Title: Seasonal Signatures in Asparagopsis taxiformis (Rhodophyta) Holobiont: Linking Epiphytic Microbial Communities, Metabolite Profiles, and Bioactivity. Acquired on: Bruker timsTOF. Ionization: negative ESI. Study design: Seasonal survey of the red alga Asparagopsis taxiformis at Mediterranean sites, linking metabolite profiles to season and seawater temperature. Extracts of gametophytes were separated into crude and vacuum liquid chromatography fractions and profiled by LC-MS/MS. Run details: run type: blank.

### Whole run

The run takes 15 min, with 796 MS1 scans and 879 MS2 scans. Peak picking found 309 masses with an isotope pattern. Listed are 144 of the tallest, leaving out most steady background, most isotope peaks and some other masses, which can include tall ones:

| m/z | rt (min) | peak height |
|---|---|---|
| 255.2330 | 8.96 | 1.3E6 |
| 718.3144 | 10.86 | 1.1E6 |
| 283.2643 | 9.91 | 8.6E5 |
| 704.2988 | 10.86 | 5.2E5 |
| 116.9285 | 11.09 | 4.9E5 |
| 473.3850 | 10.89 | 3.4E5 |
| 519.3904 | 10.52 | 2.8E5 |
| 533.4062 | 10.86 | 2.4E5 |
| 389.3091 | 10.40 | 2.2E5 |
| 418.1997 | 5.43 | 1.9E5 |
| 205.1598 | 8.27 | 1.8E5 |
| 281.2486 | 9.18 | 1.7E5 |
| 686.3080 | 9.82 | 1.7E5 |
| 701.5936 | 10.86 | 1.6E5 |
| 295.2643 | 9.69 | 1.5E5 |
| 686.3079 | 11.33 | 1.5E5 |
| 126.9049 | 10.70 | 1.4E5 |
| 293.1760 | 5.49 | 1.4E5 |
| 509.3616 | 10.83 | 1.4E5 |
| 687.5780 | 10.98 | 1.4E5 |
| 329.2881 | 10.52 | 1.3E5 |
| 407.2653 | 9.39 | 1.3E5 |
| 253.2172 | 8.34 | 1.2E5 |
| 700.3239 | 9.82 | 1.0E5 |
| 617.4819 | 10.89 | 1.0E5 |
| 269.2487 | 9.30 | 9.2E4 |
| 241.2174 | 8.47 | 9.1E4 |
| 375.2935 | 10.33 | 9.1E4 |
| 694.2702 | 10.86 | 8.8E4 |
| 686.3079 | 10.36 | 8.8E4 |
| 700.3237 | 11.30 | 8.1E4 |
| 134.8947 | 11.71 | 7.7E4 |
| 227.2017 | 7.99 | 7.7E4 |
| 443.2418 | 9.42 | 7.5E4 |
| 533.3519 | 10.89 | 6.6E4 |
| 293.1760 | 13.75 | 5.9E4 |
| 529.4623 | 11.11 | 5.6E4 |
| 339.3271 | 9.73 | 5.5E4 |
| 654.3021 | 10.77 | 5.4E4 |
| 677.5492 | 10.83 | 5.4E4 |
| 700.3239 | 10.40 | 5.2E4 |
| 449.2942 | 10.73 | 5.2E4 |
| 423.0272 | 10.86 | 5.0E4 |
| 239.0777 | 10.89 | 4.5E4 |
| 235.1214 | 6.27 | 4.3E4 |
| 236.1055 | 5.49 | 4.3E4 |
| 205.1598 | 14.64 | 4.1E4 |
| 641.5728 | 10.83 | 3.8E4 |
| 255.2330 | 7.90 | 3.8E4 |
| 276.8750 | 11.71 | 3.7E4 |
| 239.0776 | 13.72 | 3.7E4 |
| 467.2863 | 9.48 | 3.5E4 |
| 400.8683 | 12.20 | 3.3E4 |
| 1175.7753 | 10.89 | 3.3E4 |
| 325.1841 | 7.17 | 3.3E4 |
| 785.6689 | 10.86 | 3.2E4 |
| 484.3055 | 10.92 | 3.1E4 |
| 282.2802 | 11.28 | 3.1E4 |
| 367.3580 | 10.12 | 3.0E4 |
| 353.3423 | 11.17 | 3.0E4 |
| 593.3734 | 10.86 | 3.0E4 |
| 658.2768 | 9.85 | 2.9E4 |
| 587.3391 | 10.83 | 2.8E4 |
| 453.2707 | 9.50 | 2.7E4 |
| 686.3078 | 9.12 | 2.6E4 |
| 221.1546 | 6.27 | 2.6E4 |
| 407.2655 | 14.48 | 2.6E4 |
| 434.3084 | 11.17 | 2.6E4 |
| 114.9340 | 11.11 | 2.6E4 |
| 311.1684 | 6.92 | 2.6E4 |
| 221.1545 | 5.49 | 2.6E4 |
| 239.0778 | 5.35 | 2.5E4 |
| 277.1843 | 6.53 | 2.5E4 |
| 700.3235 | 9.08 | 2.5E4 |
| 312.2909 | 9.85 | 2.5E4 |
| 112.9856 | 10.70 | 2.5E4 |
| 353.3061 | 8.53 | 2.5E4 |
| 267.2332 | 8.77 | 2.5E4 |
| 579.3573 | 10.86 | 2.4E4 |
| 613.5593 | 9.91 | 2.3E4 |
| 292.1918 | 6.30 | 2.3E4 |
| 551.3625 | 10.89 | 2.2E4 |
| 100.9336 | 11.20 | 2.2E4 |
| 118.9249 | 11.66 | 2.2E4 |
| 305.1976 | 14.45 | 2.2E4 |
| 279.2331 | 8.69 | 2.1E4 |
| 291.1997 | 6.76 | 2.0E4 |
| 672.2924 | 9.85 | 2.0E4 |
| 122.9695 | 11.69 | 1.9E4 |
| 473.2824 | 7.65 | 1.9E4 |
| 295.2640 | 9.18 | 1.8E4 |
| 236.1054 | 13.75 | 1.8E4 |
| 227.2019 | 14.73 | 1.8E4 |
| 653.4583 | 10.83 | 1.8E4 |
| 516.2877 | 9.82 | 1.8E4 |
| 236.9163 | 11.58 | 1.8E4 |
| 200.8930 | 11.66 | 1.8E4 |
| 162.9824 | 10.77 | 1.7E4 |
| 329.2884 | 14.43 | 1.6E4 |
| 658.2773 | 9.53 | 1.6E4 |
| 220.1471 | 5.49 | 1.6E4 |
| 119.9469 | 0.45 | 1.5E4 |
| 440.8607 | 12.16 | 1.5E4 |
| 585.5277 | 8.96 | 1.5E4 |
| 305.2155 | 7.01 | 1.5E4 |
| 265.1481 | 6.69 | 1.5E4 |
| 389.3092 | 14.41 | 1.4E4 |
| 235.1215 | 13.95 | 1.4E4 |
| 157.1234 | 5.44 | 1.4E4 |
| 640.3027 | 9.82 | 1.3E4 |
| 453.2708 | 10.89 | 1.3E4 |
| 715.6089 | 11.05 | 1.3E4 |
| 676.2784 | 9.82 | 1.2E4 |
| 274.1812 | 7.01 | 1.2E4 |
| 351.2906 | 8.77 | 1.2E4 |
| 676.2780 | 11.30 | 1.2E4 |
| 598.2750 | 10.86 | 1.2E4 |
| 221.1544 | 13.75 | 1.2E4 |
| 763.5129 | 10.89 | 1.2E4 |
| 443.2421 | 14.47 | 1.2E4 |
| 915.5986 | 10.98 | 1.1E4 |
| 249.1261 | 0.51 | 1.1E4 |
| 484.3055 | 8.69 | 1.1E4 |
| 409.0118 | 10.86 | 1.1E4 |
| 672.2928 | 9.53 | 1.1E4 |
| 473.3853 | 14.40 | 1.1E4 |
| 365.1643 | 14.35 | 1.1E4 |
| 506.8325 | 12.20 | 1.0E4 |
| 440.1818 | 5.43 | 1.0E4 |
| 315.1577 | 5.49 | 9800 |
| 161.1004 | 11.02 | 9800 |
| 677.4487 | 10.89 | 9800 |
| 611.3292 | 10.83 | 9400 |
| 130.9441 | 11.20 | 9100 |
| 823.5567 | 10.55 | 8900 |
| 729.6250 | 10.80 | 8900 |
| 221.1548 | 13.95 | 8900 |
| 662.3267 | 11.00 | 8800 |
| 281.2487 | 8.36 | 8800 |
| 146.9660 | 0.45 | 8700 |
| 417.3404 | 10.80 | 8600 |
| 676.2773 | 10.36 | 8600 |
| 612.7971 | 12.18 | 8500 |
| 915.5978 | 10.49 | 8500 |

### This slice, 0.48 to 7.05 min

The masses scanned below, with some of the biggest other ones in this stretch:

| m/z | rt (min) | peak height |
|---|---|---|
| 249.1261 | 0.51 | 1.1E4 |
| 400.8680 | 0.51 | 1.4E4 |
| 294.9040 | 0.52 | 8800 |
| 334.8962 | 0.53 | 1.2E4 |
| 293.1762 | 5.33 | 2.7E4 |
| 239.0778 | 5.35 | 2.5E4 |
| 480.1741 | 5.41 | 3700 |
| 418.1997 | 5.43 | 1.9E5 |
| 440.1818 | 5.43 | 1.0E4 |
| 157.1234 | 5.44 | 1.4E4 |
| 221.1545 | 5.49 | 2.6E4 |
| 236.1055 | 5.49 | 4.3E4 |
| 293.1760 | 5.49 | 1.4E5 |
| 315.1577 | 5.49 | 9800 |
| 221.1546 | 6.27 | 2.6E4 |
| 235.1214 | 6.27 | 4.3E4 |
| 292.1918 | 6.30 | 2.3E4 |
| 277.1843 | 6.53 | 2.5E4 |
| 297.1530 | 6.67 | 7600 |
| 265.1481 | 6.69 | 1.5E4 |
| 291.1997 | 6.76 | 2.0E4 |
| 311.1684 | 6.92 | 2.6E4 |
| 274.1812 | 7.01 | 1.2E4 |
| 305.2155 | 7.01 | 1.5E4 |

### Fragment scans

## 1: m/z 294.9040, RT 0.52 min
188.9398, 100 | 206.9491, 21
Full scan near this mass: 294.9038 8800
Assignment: Likely inorganic or metal-containing ion. Confidence 0.80.

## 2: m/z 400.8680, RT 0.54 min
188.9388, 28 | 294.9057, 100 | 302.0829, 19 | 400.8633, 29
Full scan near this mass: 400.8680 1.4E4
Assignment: Likely inorganic or metal-containing ion. A better scan would help confirm this. Confidence 0.78.

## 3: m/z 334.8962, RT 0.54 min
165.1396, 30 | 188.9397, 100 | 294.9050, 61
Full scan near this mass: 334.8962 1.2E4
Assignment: Likely inorganic or metal-containing ion. A better scan would help confirm this. Confidence 0.78.

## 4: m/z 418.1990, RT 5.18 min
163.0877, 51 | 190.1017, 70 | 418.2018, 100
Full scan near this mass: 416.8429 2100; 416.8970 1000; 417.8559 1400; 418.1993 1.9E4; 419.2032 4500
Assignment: Best ion formula, uncertain: C22H24N7O2-. A better scan would help confirm this.

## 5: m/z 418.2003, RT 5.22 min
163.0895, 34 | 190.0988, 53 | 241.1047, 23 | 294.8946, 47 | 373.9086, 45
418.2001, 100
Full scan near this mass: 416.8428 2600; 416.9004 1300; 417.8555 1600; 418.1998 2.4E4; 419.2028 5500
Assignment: Best ion formula, uncertain: C22H24N7O2-. A better scan would help confirm this.

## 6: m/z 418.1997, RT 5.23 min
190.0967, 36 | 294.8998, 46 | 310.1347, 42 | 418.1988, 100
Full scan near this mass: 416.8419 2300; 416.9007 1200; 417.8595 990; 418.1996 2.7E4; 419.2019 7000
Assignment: Best ion formula, uncertain: C22H24N7O2-. A better scan would help confirm this. Confidence 0.84.

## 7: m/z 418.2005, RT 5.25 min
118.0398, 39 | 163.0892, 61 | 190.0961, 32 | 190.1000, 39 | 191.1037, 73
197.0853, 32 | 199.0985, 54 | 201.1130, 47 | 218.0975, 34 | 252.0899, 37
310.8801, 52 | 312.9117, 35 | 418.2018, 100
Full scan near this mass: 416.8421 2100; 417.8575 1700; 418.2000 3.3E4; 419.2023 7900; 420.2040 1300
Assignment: Best ion formula, uncertain: C22H24N7O2-. A better scan would help confirm this.

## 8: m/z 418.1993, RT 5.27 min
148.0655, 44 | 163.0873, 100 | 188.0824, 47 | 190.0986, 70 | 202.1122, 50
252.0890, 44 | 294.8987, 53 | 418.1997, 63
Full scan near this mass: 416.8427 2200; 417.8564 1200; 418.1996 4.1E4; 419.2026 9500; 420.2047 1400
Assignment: Best ion formula, uncertain: C22H24N7O2-. A better scan would help confirm this. Confidence 0.79.

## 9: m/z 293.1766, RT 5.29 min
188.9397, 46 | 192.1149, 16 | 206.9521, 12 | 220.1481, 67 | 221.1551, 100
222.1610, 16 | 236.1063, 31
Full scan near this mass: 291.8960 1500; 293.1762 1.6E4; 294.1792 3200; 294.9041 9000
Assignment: Likely formula C17H26O4 ([M-H]-, ion C17H25O4-). Confidence 0.73. Likely class: Prenol lipids. A better scan would help confirm this.
Structure candidates for C17H26O4 [M-H]-, most likely first: 6-Gingerol, CCCCCC(O)CC(=O)CCc1ccc(O)c(OC)c1, p=0.27; Embelin, CCCCCCCC=CCCc1c(O)c(O)cc(O)c1O, p=0.05; none of these, p=0.68

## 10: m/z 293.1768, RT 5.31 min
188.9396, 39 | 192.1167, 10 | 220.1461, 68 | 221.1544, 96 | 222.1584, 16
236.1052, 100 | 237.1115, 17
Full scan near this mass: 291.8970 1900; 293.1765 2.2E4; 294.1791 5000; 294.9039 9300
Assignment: Tentatively CC(C)(C)C1=CC(O)(CCC(=O)O)C=C(C(C)(C)C)C1=O or a related isomer (C17H26O4, [M-H]-). Confidence 0.50.
Structure candidates for C17H26O4 [M-H]-, most likely first: CC(C)(C)C1=CC(O)(CCC(=O)O)C=C(C(C)(C)C)C1=O, p=0.43; 2-(3,5-ditert-butyl-4-hydroxyphenoxy)propanoic acid, CC(Oc1cc(C(C)(C)C)c(O)c(C(C)(C)C)c1)C(=O)O, p=0.10; none of these, p=0.47

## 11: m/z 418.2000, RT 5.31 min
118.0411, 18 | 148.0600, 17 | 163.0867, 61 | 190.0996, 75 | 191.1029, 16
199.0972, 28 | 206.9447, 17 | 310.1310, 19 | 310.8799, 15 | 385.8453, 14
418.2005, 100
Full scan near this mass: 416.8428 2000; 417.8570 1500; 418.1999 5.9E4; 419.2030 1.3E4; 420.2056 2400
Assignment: Likely formula C22H25N7O2 ([M-H]-, ion C22H24N7O2-). A better scan would help confirm this. Confidence 0.71.
Structure candidates for C22H25N7O2 [M-H]-, most likely first: Cn1cc(-c2[nH]c3cc(NC(=O)C(N)C4CCCCC4)cc4c3c2C=NNC4=O)cn1, p=0.28; none of these, p=0.72

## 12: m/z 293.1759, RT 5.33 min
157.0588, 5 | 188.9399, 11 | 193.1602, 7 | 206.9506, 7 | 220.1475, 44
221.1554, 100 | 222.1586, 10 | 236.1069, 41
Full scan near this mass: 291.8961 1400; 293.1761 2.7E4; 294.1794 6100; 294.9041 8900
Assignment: Tentatively CC(C)(C)C1=CC(O)(CCC(=O)O)C=C(C(C)(C)C)C1=O or a related isomer (C17H26O4, [M-H]-). Confidence 0.51.
Structure candidates for C17H26O4 [M-H]-, most likely first: CC(C)(C)C1=CC(O)(CCC(=O)O)C=C(C(C)(C)C)C1=O, p=0.43; 2-(3,5-ditert-butyl-4-hydroxyphenoxy)propanoic acid, CC(Oc1cc(C(C)(C)C)c(O)c(C(C)(C)C)c1)C(=O)O, p=0.10; none of these, p=0.47

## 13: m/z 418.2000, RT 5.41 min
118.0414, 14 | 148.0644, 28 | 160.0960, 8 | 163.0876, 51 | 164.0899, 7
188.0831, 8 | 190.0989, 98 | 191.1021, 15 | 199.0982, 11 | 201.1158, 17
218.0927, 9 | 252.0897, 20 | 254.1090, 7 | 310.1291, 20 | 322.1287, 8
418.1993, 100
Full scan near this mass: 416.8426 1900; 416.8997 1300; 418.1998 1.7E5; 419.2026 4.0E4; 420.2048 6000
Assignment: Likely formula C22H25N7O2 ([M-H]-, ion C22H24N7O2-). Confidence 0.74.

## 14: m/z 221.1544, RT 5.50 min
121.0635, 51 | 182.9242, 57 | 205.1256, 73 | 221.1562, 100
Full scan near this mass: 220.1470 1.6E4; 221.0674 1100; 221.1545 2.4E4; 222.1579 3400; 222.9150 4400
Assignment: The ion is C14H21O2-. A better scan would help confirm this.

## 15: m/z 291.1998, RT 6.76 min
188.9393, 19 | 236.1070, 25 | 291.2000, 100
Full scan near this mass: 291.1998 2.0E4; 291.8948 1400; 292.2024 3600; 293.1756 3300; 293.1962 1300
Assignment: Best ion formula, uncertain: C15H31O3S-. This ion alone may not settle the call.

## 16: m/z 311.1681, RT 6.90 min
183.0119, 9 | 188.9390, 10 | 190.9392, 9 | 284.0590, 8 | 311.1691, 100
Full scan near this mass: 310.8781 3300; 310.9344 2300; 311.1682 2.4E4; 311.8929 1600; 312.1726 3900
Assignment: The ion is C17H27O3S-. A better scan would help confirm this.

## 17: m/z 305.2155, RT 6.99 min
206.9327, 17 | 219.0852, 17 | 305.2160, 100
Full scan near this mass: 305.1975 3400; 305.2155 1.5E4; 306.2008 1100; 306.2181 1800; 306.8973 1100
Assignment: Best ion formula, uncertain: C16H33O3S-. This ion alone may not settle the call.

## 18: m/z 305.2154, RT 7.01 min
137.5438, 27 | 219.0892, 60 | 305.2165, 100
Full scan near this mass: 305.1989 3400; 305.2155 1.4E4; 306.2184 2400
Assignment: Best ion formula, uncertain: C16H33O3S-. May be an in-source fragment.

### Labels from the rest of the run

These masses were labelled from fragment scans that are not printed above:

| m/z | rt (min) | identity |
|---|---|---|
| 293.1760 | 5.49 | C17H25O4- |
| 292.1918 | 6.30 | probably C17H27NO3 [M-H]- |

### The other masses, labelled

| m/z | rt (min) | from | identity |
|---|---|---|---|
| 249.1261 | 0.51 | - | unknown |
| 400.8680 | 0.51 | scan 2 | probably an inorganic or metal-containing ion |
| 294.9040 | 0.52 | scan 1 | probably an inorganic or metal-containing ion |
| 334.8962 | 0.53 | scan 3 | probably an inorganic or metal-containing ion |
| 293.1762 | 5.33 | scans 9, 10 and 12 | tentatively CC(C)(C)C1=CC(O)(CCC(=O)O)C=C(C(C)(C)C)C1=O or an isomer, C17H26O4 [M-H]-, usually a lab contaminant |
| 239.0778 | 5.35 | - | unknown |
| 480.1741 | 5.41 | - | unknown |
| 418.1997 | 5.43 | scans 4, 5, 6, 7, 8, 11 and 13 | probably C22H25N7O2 [M-H]- |
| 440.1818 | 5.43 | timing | probably [M+Na-2H]- of the molecule that gives 418.1997 (C22H25N7O2) |
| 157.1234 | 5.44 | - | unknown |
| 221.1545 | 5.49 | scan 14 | probably C14H21O2- |
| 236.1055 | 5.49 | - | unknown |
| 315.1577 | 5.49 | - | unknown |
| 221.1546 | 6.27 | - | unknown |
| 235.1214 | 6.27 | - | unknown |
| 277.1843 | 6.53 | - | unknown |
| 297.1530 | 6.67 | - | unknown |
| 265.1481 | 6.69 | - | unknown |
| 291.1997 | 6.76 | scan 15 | tentatively C15H31O3S- |
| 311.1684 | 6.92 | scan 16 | probably C17H27O3S- |
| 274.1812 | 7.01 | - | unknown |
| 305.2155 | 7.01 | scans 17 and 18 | tentatively C16H33O3S- |

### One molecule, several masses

- At 5.43 min, 2 masses probably come from one molecule, C22H25N7O2: 418.1997 [M-H]- and 440.1818 [M+Na-2H]-.